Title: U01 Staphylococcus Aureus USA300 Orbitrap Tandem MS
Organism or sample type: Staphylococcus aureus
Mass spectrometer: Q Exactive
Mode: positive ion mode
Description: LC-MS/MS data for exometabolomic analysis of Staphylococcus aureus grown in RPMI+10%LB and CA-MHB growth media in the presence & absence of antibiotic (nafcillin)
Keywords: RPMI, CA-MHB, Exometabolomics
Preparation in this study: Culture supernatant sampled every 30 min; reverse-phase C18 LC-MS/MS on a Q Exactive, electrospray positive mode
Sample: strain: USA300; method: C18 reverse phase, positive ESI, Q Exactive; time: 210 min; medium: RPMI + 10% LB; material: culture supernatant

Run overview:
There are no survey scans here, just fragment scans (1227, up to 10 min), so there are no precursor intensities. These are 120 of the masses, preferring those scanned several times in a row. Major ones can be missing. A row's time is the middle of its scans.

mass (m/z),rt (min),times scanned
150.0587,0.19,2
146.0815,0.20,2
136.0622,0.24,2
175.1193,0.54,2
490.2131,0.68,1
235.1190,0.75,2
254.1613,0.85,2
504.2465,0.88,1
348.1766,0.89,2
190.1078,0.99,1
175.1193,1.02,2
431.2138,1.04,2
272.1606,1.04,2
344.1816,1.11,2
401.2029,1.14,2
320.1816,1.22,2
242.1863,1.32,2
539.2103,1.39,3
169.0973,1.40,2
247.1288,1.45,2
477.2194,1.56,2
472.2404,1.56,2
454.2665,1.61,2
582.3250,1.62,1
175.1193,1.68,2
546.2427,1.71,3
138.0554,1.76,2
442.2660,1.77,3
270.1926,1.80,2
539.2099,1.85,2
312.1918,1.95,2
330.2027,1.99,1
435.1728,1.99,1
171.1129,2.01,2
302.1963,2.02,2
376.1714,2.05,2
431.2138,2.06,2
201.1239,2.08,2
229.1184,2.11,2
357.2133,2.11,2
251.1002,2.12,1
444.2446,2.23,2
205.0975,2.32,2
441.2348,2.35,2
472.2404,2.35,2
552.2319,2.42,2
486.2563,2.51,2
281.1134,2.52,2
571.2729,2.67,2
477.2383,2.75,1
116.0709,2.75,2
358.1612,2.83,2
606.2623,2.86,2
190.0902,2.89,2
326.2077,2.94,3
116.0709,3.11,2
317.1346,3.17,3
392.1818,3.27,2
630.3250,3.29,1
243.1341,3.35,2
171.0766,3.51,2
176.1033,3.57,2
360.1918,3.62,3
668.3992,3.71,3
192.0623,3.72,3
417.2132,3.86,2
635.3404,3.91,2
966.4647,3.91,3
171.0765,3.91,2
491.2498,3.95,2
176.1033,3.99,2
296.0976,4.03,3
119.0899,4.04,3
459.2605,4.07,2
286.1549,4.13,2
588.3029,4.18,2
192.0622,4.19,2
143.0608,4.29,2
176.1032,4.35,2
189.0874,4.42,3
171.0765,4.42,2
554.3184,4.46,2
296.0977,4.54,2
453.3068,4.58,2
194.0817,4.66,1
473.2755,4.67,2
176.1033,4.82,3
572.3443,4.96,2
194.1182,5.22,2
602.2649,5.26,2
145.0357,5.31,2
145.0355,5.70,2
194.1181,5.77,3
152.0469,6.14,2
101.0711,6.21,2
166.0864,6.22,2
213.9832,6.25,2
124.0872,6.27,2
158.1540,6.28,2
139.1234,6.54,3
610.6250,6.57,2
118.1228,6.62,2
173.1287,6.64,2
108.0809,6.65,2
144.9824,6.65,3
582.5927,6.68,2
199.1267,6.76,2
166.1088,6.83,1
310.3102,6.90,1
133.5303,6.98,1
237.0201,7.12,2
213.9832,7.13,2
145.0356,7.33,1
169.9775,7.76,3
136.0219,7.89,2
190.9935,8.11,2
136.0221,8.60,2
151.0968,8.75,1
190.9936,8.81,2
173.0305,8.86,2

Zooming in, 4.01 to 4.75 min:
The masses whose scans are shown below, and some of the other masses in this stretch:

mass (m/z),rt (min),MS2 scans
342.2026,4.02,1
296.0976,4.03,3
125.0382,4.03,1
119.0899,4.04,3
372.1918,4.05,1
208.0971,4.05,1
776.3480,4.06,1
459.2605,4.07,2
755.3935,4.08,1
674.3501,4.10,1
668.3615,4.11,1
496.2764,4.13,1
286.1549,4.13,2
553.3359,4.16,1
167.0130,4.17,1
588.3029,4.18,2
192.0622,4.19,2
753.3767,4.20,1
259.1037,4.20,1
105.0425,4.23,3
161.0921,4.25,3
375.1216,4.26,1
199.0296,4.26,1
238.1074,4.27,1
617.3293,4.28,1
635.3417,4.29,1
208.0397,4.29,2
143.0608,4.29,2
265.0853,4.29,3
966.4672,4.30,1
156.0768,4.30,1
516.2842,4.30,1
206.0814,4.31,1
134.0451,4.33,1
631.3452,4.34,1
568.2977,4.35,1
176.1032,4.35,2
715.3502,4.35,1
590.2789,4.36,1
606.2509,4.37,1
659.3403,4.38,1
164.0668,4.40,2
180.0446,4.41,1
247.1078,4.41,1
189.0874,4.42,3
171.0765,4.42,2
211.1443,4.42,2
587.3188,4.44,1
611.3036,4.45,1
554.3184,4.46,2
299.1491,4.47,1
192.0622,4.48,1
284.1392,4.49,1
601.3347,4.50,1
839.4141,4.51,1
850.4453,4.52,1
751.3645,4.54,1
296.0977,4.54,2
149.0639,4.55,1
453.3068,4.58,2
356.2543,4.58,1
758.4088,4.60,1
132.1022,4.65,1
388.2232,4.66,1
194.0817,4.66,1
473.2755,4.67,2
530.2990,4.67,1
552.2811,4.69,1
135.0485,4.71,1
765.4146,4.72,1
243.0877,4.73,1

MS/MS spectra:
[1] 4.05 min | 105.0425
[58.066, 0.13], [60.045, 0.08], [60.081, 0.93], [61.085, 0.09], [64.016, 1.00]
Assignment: By mass alone: 60.045 C2H6NO+.

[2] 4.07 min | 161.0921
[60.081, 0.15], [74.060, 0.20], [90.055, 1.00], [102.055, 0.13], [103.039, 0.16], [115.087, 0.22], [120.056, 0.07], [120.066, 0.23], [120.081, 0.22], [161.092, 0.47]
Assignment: [M+H]+ of C6H12N2O3; probably alanyl-L-alanine, CC(N)C(=O)NC(C)C(=O)O or a near isomer.
Peaks: 161.092: precursor; 120.066: C4H10NO3+ (loss of C2H3N); 115.087: C5H11N2O+ (loss of CH2O2); 103.039: C4H7O3+ (loss of C2H6N2); 102.055: C4H8NO2+ (loss of C2H5NO); 90.055: C3H8NO2+ (loss of C3H5NO); 74.060: C3H8NO+ (loss of C3H5NO2); 60.081: C3H10N+ (loss of C3H3NO3)

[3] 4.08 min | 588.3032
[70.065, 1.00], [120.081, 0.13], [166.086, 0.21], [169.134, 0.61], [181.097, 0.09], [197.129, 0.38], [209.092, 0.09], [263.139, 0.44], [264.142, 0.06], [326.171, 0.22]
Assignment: Tentatively CC(C)C(NC(=O)C1CCCN1)C(=O)NC(CCC(=O)O)C(=O)N1CCCC1C(=O)NC(Cc1ccccc1)C(=O)O or a related isomer (C29H41N5O8, [M+H]+).
Chance of each structure for C29H41N5O8 [M+H]+: CC(C)C(NC(=O)C1CCCN1)C(=O)NC(CCC(=O)O)C(=O)N1CCCC1C(=O)NC(Cc1ccccc1)C(=O)O (0.39); CC(C)C(N)C(=O)N1CCCC1C(=O)NC(CCC(=O)O)C(=O)N1CCCC1C(=O)NC(Cc1ccccc1)C(=O)O (in silico) (0.06); other (0.55)
Peaks: 326.171: C15H24N3O5+; 263.139: C14H19N2O3+; 209.092: C10H13N2O3+; 197.129: C10H17N2O2+; 181.097: C9H13N2O2+; 169.134: C9H17N2O+; 166.086: C9H12NO2+; 120.081: C8H10N+; 70.065: C4H8N+

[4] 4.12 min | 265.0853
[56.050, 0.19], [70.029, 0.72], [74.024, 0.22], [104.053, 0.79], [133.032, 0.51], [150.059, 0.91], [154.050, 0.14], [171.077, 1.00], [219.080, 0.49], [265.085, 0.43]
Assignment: Ion C9H17N2O5S+, likely [M+H]+ of C9H16N2O5S; structure open.
Chance of each structure for C9H16N2O5S [M+H]+: CSCCC(NC(=O)CC(N)C(=O)O)C(=O)O (0.57); other (0.43)
Peaks: 265.085: precursor; 219.080: C8H15N2O3S+ (loss of CH2O2); 171.077: C7H11N2O3+ (loss of C2H6O2S); 154.050: C7H8NO3+; 150.059: C5H12NO2S+ (loss of C4H5NO3); 133.032: C5H9O2S+ (loss of C4H8N2O3); 104.053: C4H10NS+ (loss of C5H7NO5); 74.024: C2H4NO2+ (loss of C7H13NO3S); 70.029: C3H4NO+ (loss of C6H13NO4S); 56.050: C3H6N+

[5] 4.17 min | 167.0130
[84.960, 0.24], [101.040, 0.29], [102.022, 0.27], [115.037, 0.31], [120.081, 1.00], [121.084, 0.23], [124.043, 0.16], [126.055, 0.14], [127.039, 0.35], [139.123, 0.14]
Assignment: No annotation.

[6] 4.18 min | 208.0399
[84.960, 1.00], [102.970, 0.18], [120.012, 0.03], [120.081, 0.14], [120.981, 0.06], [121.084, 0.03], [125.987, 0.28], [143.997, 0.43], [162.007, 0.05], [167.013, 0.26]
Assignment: Likely calcium adduct ion: CaC7H10N3O2+. This scan alone may not settle the call.

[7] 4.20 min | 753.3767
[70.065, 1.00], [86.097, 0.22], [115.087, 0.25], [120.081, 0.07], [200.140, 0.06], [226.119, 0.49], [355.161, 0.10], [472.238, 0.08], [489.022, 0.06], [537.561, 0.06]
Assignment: Ion C33H53N8O12+, likely [M+H]+ of C33H52N8O12; structure open.
Chance of each structure for C33H52N8O12 [M+H]+: CC(C)CC(NC(=O)CNC(=O)C1CCC(=O)N1)C(=O)N1CCCC1C(=O)NC(CCC(N)=O)C(=O)NC(CCC(=O)O)C(=O)NC(C(=O)O)C(C)C (in silico) (0.06); CCC(C)C(NC(=O)CNC(=O)C1CCC(=O)N1)C(=O)N1CCCC1C(=O)NC(CCC(N)=O)C(=O)NC(CCC(=O)O)C(=O)NC(C(=O)O)C(C)C (in silico) (0.04); other (0.90)
Peaks: 226.119: C10H16N3O3+; 200.140: C9H18N3O2+; 120.081: C8H10N+; 115.087: C5H11N2O+; 86.097: C5H12N+; 70.065: C4H8N+

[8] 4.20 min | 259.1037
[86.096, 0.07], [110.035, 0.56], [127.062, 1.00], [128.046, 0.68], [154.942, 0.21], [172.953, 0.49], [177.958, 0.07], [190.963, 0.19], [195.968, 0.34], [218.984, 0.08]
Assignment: Tentatively Acadesine, NC(=O)c1ncn(C2OC(CO)C(O)C2O)c1N or a related isomer (C9H14N4O5, [M+H]+).
Chance of each structure for C9H14N4O5 [M+H]+: Acadesine, NC(=O)c1ncn(C2OC(CO)C(O)C2O)c1N (0.47); other (0.53)
Peaks: 128.046: C4H6N3O2+ (loss of C5H9NO3); 127.062: C4H7N4O+ (loss of C5H8O4); 110.035: C4H4N3O+ (loss of C5H11NO4); 86.096: C5H12N+ (loss of C4H3N3O5)

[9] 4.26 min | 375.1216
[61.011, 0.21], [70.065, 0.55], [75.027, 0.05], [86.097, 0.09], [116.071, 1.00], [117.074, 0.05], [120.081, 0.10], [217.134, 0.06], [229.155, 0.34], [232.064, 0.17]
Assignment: Ion C15H23N2O7S+, likely [M+H]+ of C15H22N2O7S; structure open.
Chance of each structure for C15H22N2O7S [M+H]+: CSCCC(NC(=O)C(=O)CCC(=O)O)C(=O)N1CCCC1C(=O)O (in silico) (0.17); other (0.83)
Peaks: 232.064: C9H14NO4S+ (loss of C6H9NO3); 229.155: C11H21N2O3+ (loss of C4H2O4S); 217.134: C13H17N2O+ (loss of C2H6O6S); 120.081: C8H10N+; 116.071: C5H10NO2+; 86.097: C5H12N+; 75.027: C3H7S+; 70.065: C4H8N+; 61.011: C2H5S+

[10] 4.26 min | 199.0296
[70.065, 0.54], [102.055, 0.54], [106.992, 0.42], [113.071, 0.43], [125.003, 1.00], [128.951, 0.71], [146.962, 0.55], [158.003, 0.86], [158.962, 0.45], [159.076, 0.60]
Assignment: Unknown.

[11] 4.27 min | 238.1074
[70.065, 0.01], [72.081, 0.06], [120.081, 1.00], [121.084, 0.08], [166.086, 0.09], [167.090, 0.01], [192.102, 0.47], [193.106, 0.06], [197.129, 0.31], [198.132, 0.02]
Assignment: [M+H]+ of C12H15NO4; best candidate, uncertain: N-lactoyl-phenylalanine, CC(O)C(=O)NC(Cc1ccccc1)C(=O)O. Class: Carboxylic acids and derivatives.
Chance of each structure for C12H15NO4 [M+H]+: N-lactoyl-phenylalanine, CC(O)C(=O)NC(Cc1ccccc1)C(=O)O (0.59); 3-hydroxypropionyl phenylalanine, O=C(CCO)NC(Cc1ccccc1)C(=O)O (0.07); other (0.34)
Peaks: 192.102: C11H14NO2+ (loss of CH2O2); 166.086: C9H12NO2+ (loss of C3H4O2); 120.081: C8H10N+ (loss of C4H6O4); 72.081: C4H10N+ (loss of C8H6O4)

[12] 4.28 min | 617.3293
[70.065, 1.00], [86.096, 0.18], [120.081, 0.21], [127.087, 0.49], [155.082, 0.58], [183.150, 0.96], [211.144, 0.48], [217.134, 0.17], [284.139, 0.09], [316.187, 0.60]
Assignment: The ion is C30H45N6O8+. Class: Polypeptides.
Peaks: 316.187: C14H26N3O5+; 284.139: C16H18N3O2+; 217.134: C13H17N2O+; 211.144: C11H19N2O2+; 183.150: C10H19N2O+; 155.082: C7H11N2O2+; 127.087: C6H11N2O+; 120.081: C8H10N+; 86.096: C5H12N+; 70.065: C4H8N+

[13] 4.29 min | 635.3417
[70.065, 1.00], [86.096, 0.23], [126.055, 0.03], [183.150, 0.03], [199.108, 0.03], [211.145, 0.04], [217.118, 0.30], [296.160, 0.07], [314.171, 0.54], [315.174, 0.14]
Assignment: Ion formula probably C30H47N6O9+.
Peaks: 314.171: C14H24N3O5+; 296.160: C14H22N3O4+; 217.118: C9H17N2O4+; 211.145: C11H19N2O2+; 86.096: C5H12N+; 70.065: C4H8N+

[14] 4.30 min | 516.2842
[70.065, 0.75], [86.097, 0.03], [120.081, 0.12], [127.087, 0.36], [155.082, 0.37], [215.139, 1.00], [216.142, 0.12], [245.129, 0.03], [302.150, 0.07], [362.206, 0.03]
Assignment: Ion C26H38N5O6+, likely [M+H]+ of C26H37N5O6; structure open. Class: Polypeptides.
Chance of each structure for C26H37N5O6 [M+H]+: CC(C)C(NC(=O)C1CCCN1C(=O)C(Cc1ccccc1)NC(=O)C1CCCN1C(=O)CN)C(=O)O (in silico) (0.20); other (0.80)
Peaks: 302.150: C16H20N3O3+; 215.139: C10H19N2O3+; 155.082: C7H11N2O2+; 127.087: C6H11N2O+; 120.081: C8H10N+; 70.065: C4H8N+

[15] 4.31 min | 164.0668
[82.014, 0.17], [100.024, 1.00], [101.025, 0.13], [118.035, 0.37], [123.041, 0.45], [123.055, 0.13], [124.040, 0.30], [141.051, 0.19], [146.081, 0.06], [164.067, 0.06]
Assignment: Likely magnesium adduct ion: MgC6H10N3O+.

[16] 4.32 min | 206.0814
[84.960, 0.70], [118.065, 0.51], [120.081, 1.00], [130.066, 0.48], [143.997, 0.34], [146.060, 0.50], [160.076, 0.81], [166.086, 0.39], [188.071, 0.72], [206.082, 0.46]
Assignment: [M+H]+ of C11H11NO3; best candidate, uncertain: Indolelactic acid, O=C(O)C(O)Cc1c[nH]c2ccccc12. Class: Indoles and derivatives.
Chance of each structure for C11H11NO3 [M+H]+: Indolelactic acid, O=C(O)C(O)Cc1c[nH]c2ccccc12 (0.53); other (0.47)
Peaks: 206.082: precursor; 188.071: C11H10NO2+ (loss of H2O); 160.076: C10H10NO+ (loss of CH2O2); 146.060: C9H8NO+ (loss of C2H4O2); 130.066: C9H8N+ (loss of C2H4O3); 120.081: C8H10N+ (loss of C3H2O3); 118.065: C8H8N+ (loss of C3H4O3)

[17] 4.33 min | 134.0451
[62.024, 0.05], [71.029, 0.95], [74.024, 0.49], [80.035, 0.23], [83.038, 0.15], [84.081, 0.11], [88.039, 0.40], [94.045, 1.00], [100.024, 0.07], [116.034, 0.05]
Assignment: The ion is C4H8NO4+. Some main peaks are unassigned, so the spectrum may be mixed.

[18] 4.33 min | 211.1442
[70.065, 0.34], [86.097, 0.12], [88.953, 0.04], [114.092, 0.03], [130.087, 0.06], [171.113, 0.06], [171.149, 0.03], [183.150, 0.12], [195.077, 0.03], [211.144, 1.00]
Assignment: Level 3: C11H18N2O2 | [M+H]+ | Cyclo(proline-leucine) or isomer | CC(C)CC1N=C(O)C2CCCN2C1=O.
Peaks: 211.144: precursor; 183.150: C10H19N2O+ (loss of CO); 114.092: C6H12NO+ (loss of C5H7NO); 86.097: C5H12N+ (loss of C6H7NO2); 70.065: C4H8N+ (loss of C7H11NO2)

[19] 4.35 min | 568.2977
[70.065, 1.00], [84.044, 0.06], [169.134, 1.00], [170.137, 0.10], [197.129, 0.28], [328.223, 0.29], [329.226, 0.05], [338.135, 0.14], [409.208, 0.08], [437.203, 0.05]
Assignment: Ion C26H42N5O9+, likely [M+H]+ of C26H41N5O9; structure open.
Chance of each structure for C26H41N5O9 [M+H]+: CC(C)CC(NC(=O)C(NC(=O)C1CCCN1C(=O)C(CCC(=O)O)NC(=O)C1CCC(=O)N1)C(C)C)C(=O)O (in silico) (0.12); other (0.88)
Peaks: 437.203: C20H29N4O7+ (loss of C6H13NO2); 409.208: C19H29N4O6+ (loss of C7H13NO3); 338.135: C15H20N3O6+; 328.223: C16H30N3O4+; 197.129: C10H17N2O2+; 169.134: C9H17N2O+; 84.044: C4H6NO+; 70.065: C4H8N+

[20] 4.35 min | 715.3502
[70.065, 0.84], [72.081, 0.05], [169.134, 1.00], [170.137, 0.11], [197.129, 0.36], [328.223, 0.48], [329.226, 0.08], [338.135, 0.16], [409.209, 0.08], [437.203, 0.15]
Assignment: By mass alone: 72.081 C4H10N+, 70.065 C4H8N+. Often a marker: 70.065 (proline immonium); isomers are possible.

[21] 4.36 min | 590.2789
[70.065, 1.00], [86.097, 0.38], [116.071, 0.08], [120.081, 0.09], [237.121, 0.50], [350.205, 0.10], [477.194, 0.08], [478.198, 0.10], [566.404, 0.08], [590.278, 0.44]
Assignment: Comes out with scan 19, and the two masses fit one molecule, C26H41N5O9, as [M+H]+ there and [M+Na]+ here. That would make the ion C26H41N5NaO9+.
Peaks: 590.278: precursor; 477.194: C20H30N4NaO8+ (loss of C6H11NO); 120.081: C8H10N+; 116.071: C5H10NO2+; 86.097: C5H12N+; 70.065: C4H8N+

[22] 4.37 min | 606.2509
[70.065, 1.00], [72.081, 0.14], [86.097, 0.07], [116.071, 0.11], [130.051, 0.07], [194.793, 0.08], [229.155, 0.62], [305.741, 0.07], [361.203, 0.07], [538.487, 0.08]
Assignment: By mass alone: 130.051 C5H8NO3+, 116.071 C5H10NO2+, 86.097 C5H12N+, 72.081 C4H10N+, 70.065 C4H8N+. Often a marker: 70.065 (proline immonium); isomers are possible.

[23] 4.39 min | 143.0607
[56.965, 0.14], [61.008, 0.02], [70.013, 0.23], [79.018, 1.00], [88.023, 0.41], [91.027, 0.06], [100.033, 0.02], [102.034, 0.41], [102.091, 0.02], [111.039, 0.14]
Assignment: By mass alone: 102.034 C7H4N+.

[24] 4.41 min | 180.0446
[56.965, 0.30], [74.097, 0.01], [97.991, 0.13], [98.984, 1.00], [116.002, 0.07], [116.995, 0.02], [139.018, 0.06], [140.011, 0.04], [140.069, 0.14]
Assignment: Likely calcium adduct ion: CaC6H10N3O+.

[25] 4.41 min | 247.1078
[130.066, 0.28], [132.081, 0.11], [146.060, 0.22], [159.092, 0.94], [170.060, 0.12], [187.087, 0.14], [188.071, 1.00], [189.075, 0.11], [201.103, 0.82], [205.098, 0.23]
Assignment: C13H14N2O3, seen as [M+H]+. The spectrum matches N-Acetyltryptophan, C(Cc1c[nH]c2ccccc12)(N=C(C)O)C(=O)O (MSI level 2). A positional isomer or stereoisomer could give the same spectrum.
Peaks: 205.098: C11H13N2O2+ (loss of C2H2O); 201.103: C12H13N2O+ (loss of CH2O2); 188.071: C11H10NO2+ (*C(Cc1c[nH]c2ccccc12)C(=O)O); 187.087: C11H11N2O+ (loss of C2H4O2); 170.060: C11H8NO+ (loss of C2H7NO2); 159.092: C10H11N2+ tryptophan immonium; 146.060: C9H8NO+ (loss of C4H7NO2); 132.081: C9H10N+ (*Cc1c[nH]c2ccccc12); 130.066: C9H8N+ indolylmethyl (quinolinium)

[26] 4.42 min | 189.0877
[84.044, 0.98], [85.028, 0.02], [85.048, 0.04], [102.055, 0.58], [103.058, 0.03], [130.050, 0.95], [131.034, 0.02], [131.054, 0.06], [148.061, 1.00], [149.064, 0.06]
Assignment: The ion is C7H13N2O4+. Class: Carboxylic acids and derivatives.
Peaks: 148.061: C5H10NO4+ (loss of C2H3N); 130.050: C5H8NO3+ (loss of C2H5NO); 102.055: C4H8NO2+ (loss of C3H5NO2); 84.044: C4H6NO+ (loss of C3H7NO3)

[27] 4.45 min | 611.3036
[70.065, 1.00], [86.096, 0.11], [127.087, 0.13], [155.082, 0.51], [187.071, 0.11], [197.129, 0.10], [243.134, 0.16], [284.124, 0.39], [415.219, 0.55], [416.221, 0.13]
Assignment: By mass alone: 127.087 C6H11N2O+, 86.096 C5H12N+, 70.065 C4H8N+. Often a marker: 70.065 (proline immonium); isomers are possible.

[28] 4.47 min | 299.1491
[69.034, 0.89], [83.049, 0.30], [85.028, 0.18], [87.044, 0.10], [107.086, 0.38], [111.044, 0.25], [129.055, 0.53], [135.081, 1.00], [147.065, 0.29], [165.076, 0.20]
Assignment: Ion C15H23O6+, likely [M+H]+ of C15H22O6; structure open.
Chance of each structure for C15H22O6 [M+H]+: Cc1ccc(C2OCC(O)C(C(O)C(O)CO)O2)cc1C (0.14); Cc1ccc(C2OC(CO)C(O)C(C(O)CO)O2)cc1C (0.11); Cc1ccc(C2OCC(O)C(C(O)C(O)CO)O2)c(C)c1 (0.05); other (0.70)
Peaks: 165.076: C6H13O5+ (loss of C9H10O); 147.065: C6H11O4+ (loss of C9H12O2); 135.081: C9H11O+ (loss of C6H12O5); 129.055: C6H9O3+ (loss of C9H14O3); 111.044: C6H7O2+ (loss of C9H16O4); 107.086: C8H11+ (loss of C7H12O6); 87.044: C4H7O2+; 85.028: C4H5O2+; 83.049: C5H7O+; 69.034: C4H5O+

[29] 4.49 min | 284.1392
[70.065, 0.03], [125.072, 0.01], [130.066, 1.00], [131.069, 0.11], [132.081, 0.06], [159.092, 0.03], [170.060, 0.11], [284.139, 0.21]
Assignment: Level 2: cyclo(L-Trp-L-Pro) | C16H17N3O2 | [M+H]+ | O=C1NC(Cc2c[nH]c3ccccc23)C(=O)N2CCCC12.
Peaks: 284.139: precursor; 170.060: C11H8NO+ (loss of C5H10N2O); 159.092: C10H11N2+ tryptophan immonium; 132.081: C9H10N+ (*Cc1c[nH]c2ccccc12); 130.066: C9H8N+ indolylmethyl (quinolinium); 125.072: C6H9N2O+ (loss of C10H9NO)

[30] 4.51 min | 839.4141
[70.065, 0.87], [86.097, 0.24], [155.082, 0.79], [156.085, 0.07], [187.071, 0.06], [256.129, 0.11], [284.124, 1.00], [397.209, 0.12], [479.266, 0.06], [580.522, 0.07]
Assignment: By mass alone: 86.097 C5H12N+, 70.065 C4H8N+. Often a marker: 86.097 (leucine or isoleucine immonium), 70.065 (proline immonium); isomers are possible.

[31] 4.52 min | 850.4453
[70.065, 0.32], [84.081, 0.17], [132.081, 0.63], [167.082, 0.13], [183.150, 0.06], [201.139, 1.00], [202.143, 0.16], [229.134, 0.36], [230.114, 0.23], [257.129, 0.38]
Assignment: Ion formula probably C42H60N9O10+.
Peaks: 257.129: C15H17N2O2+; 230.114: C9H16N3O4+; 229.134: C14H17N2O+; 201.139: C13H17N2+; 183.150: C10H19N2O+; 167.082: C8H11N2O2+; 132.081: C9H10N+; 84.081: C5H10N+; 70.065: C4H8N+

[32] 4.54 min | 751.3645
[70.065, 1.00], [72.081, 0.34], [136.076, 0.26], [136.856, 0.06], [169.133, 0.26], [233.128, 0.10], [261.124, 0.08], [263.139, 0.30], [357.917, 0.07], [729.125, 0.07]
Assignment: Tentatively CC(C)C(NC(=O)C1CCCN1C(=O)C(N)Cc1ccc(O)cc1)C(=O)NC(CCC(=O)O)C(=O)N1CCCC1C(=O)NC(Cc1ccccc1)C(=O)O or a related isomer (C38H50N6O10, [M+H]+).
Peaks: 263.139: C14H19N2O3+; 261.124: C14H17N2O3+; 233.128: C13H17N2O2+; 169.133: C9H17N2O+; 136.076: C8H10NO+; 72.081: C4H10N+; 70.065: C4H8N+

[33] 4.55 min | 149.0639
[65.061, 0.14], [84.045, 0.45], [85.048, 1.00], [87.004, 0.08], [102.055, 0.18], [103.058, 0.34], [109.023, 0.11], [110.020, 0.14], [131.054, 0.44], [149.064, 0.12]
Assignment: The ion is C5H10NO4+. What was isolated is the M+1 isotope of that ion.

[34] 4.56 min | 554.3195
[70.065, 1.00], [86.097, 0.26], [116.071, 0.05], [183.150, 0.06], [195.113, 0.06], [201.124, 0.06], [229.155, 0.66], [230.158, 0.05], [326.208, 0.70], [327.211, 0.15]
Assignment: Ion C26H44N5O8+, likely [M+H]+ of C26H43N5O8; structure open.
Chance of each structure for C26H43N5O8 [M+H]+: CCC(C)C(NC(=O)C1CCCN1C(=O)C1CCCN1C(=O)C(NC(=O)C(N)CC(=O)O)C(C)CC)C(=O)O (in silico) (0.11); other (0.89)
Peaks: 326.208: C16H28N3O4+; 229.155: C11H21N2O3+; 201.124: C9H17N2O3+; 195.113: C10H15N2O2+; 183.150: C10H19N2O+; 116.071: C5H10NO2+; 86.097: C5H12N+; 70.065: C4H8N+

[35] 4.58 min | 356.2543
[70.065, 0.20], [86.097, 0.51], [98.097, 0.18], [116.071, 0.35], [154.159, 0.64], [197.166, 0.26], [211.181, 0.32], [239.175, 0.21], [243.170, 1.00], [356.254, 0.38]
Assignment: Ion C18H34N3O4+, likely [M+H]+ of C18H33N3O4; structure open.
Peaks: 356.254: precursor; 243.170: C12H23N2O3+ (loss of C6H11NO); 239.175: C13H23N2O2+ (loss of C5H11NO2); 211.181: C12H23N2O+ (loss of C6H11NO3); 197.166: C11H21N2O+ (loss of C7H13NO3); 154.159: C10H20N+; 116.071: C5H10NO2+; 98.097: C6H12N+; 86.097: C5H12N+; 70.065: C4H8N+

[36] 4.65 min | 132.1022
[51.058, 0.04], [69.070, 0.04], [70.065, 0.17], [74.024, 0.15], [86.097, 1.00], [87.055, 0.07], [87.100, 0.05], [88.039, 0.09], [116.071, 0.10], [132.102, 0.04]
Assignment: The ion is C6H14NO2+. May be an in-source fragment.
Peaks: 132.102: precursor; 116.071: C5H10NO2+ (loss of CH4); 88.039: C3H6NO2+ (loss of C3H8); 86.097: C5H12N+ (loss of CH2O2); 74.024: C2H4NO2+ (loss of C4H10); 70.065: C4H8N+ (loss of C2H6O2)

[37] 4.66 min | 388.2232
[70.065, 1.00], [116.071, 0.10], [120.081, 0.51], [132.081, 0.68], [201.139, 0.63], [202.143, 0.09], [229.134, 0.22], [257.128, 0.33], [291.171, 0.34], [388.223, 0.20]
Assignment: Ion formula probably C21H30N3O4+. Class: Carboxylic acids and derivatives.
Peaks: 388.223: precursor; 291.171: C16H23N2O3+ (loss of C5H7NO); 257.128: C15H17N2O2+ (loss of C6H13NO2); 229.134: C14H17N2O+ (loss of C7H13NO3); 201.139: C13H17N2+ (loss of C8H13NO4); 132.081: C9H10N+; 120.081: C8H10N+; 116.071: C5H10NO2+; 70.065: C4H8N+

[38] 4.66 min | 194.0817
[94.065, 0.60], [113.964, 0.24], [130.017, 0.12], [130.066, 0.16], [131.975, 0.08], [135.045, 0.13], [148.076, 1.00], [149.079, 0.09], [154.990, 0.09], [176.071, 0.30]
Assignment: [M+H]+ of C10H11NO3; best candidate, uncertain: 4-Anilino-4-oxobutanoic acid, O=C(O)CCC(=O)Nc1ccccc1.
Chance of each structure for C10H11NO3 [M+H]+: 4-Anilino-4-oxobutanoic acid, O=C(O)CCC(=O)Nc1ccccc1 (0.53); other (0.47)
Peaks: 176.071: C10H10NO2+ (loss of H2O); 148.076: C9H10NO+ (loss of CH2O2); 135.045: C8H7O2+ (loss of C2H5NO); 130.066: C9H8N+ (loss of CH2O2 + H2O); 94.065: C6H8N+ (loss of C4H4O3)

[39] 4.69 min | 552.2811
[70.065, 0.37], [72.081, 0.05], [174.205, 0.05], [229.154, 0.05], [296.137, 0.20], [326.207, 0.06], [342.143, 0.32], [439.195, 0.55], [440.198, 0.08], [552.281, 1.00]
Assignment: Ion C27H39N5NaO6+, likely [M+Na]+ of C27H39N5O6; structure open. This scan alone may not settle the call.
Chance of each structure for C27H39N5O6 [M+Na]+: CC(C)CC(NC(=O)C1CCCN1C(=O)C(Cc1ccccc1)NC(=O)C1CCCN1C(=O)CN)C(=O)O (0.05); CCC(C)C(NC(=O)C1CCCN1C(=O)C(Cc1ccccc1)NC(=O)C1CCCN1C(=O)CN)C(=O)O (0.04); CCC(C)C(NC(=O)C1CCCN1C(=O)C(Cc1ccccc1)NC(=O)CNC(=O)C1CCCN1)C(=O)O (in silico) (0.04); other (0.87)
Peaks: 552.281: precursor; 439.195: C21H28N4NaO5+ (loss of C6H11NO); 72.081: C4H10N+; 70.065: C4H8N+

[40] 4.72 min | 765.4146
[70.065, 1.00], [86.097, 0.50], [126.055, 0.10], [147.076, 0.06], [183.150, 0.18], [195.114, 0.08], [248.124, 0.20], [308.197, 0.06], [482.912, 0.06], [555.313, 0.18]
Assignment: Ion C35H57N8O11+, likely [M+H]+ of C35H56N8O11; structure open.
Peaks: 308.197: C16H26N3O3+; 248.124: C9H18N3O5+; 195.114: C10H15N2O2+; 183.150: C10H19N2O+; 147.076: C5H11N2O3+; 126.055: C6H8NO2+; 86.097: C5H12N+; 70.065: C4H8N+

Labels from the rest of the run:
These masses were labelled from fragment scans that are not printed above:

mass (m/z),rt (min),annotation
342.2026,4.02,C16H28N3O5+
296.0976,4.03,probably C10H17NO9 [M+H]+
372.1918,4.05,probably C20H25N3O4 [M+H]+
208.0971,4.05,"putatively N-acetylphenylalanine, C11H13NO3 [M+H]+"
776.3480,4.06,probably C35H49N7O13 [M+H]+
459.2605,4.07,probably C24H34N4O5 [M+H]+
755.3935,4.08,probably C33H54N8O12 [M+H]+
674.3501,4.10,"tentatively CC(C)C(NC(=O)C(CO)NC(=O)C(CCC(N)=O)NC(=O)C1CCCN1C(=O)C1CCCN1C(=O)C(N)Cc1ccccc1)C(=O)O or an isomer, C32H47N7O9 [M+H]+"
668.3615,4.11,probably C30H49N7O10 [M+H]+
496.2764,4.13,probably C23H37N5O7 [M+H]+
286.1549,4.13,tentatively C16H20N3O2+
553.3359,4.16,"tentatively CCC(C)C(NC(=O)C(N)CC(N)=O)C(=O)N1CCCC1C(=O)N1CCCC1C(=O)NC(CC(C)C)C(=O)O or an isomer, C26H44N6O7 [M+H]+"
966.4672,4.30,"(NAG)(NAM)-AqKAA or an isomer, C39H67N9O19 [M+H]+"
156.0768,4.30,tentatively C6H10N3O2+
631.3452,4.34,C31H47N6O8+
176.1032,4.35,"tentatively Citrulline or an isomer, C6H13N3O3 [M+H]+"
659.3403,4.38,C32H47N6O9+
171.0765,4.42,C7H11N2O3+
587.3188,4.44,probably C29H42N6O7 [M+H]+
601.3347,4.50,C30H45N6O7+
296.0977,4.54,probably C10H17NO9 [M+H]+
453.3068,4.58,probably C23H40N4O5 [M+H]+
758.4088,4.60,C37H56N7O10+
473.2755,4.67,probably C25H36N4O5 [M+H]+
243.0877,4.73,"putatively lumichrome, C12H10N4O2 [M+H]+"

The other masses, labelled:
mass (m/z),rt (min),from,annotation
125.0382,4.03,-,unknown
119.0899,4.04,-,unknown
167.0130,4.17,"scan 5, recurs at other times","unknown (perhaps background, or a peak's tail)"
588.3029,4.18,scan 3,"tentatively CC(C)C(NC(=O)C1CCCN1)C(=O)NC(CCC(=O)O)C(=O)N1CCCC1C(=O)NC(Cc1ccccc1)C(=O)O or an isomer, C29H41N5O8 [M+H]+"
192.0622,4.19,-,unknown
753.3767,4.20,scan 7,probably C33H52N8O12 [M+H]+
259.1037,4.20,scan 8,"tentatively Acadesine or an isomer, C9H14N4O5 [M+H]+"
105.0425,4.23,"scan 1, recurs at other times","unknown (perhaps background, or a peak's tail)"
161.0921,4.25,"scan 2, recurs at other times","likely alanyl-L-alanine or an isomer, C6H12N2O3 [M+H]+ (perhaps background, or a peak's tail)"
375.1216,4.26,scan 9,probably C15H22N2O7S [M+H]+
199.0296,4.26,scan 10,unknown
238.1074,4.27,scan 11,"tentatively N-lactoyl-phenylalanine, C12H15NO4 [M+H]+"
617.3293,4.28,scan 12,C30H45N6O8+
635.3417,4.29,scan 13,tentatively C30H47N6O9+
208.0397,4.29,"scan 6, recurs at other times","probably a calcium adduct ion (perhaps background, or a peak's tail)"
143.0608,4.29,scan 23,unknown
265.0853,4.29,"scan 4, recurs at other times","probably C9H16N2O5S [M+H]+ (perhaps background, or a peak's tail)"
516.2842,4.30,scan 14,probably C26H37N5O6 [M+H]+
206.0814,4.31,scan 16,"tentatively Indolelactic acid, C11H11NO3 [M+H]+"
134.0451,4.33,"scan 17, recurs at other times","probably C4H8NO4+ (the spectrum may be mixed) (perhaps background, or a peak's tail)"
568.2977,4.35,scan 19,probably C26H41N5O9 [M+H]+
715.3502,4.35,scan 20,unknown
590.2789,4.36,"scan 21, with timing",probably [M+Na]+ of the molecule that gives 568.2977 (C26H41N5O9)
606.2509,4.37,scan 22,unknown
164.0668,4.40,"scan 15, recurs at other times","probably a magnesium adduct ion (perhaps background, or a peak's tail)"
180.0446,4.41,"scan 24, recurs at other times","probably a calcium adduct ion (perhaps background, or a peak's tail)"
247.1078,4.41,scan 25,"putatively N-Acetyltryptophan, C13H14N2O3 [M+H]+"
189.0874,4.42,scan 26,C7H13N2O4+
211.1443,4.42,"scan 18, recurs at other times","tentatively Cyclo(proline-leucine) or an isomer, C11H18N2O2 [M+H]+ (perhaps background, or a peak's tail)"
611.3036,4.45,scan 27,unknown
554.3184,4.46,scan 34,probably C26H43N5O8 [M+H]+
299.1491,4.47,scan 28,probably C15H22O6 [M+H]+
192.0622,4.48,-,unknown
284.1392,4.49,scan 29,"putatively cyclo(L-Trp-L-Pro), C16H17N3O2 [M+H]+"
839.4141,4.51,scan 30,unknown
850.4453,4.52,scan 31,tentatively C42H60N9O10+
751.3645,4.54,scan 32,"tentatively CC(C)C(NC(=O)C1CCCN1C(=O)C(N)Cc1ccc(O)cc1)C(=O)NC(CCC(=O)O)C(=O)N1CCCC1C(=O)NC(Cc1ccccc1)C(=O)O or an isomer, C38H50N6O10 [M+H]+"
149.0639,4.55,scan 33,perhaps an isotope peak of C5H10NO4+
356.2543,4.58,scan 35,probably C18H33N3O4 [M+H]+
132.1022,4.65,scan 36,C6H14NO2+
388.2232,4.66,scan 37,tentatively C21H30N3O4+
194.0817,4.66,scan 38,"tentatively 4-Anilino-4-oxobutanoic acid, C10H11NO3 [M+H]+"
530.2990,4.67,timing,probably [M+H]+ of the molecule that gives 552.2811 (C27H39N5O6)
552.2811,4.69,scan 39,probably C27H39N5O6 [M+Na]+
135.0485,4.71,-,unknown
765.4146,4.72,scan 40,probably C35H56N8O11 [M+H]+

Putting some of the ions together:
- At 4.35 min, 2 masses probably come from one molecule, C26H41N5O9: 568.2977 [M+H]+ and 590.2789 [M+Na]+.
- At 4.69 min, 2 masses probably come from one molecule, C27H39N5O6: 552.2811 [M+Na]+ and 530.2990 [M+H]+.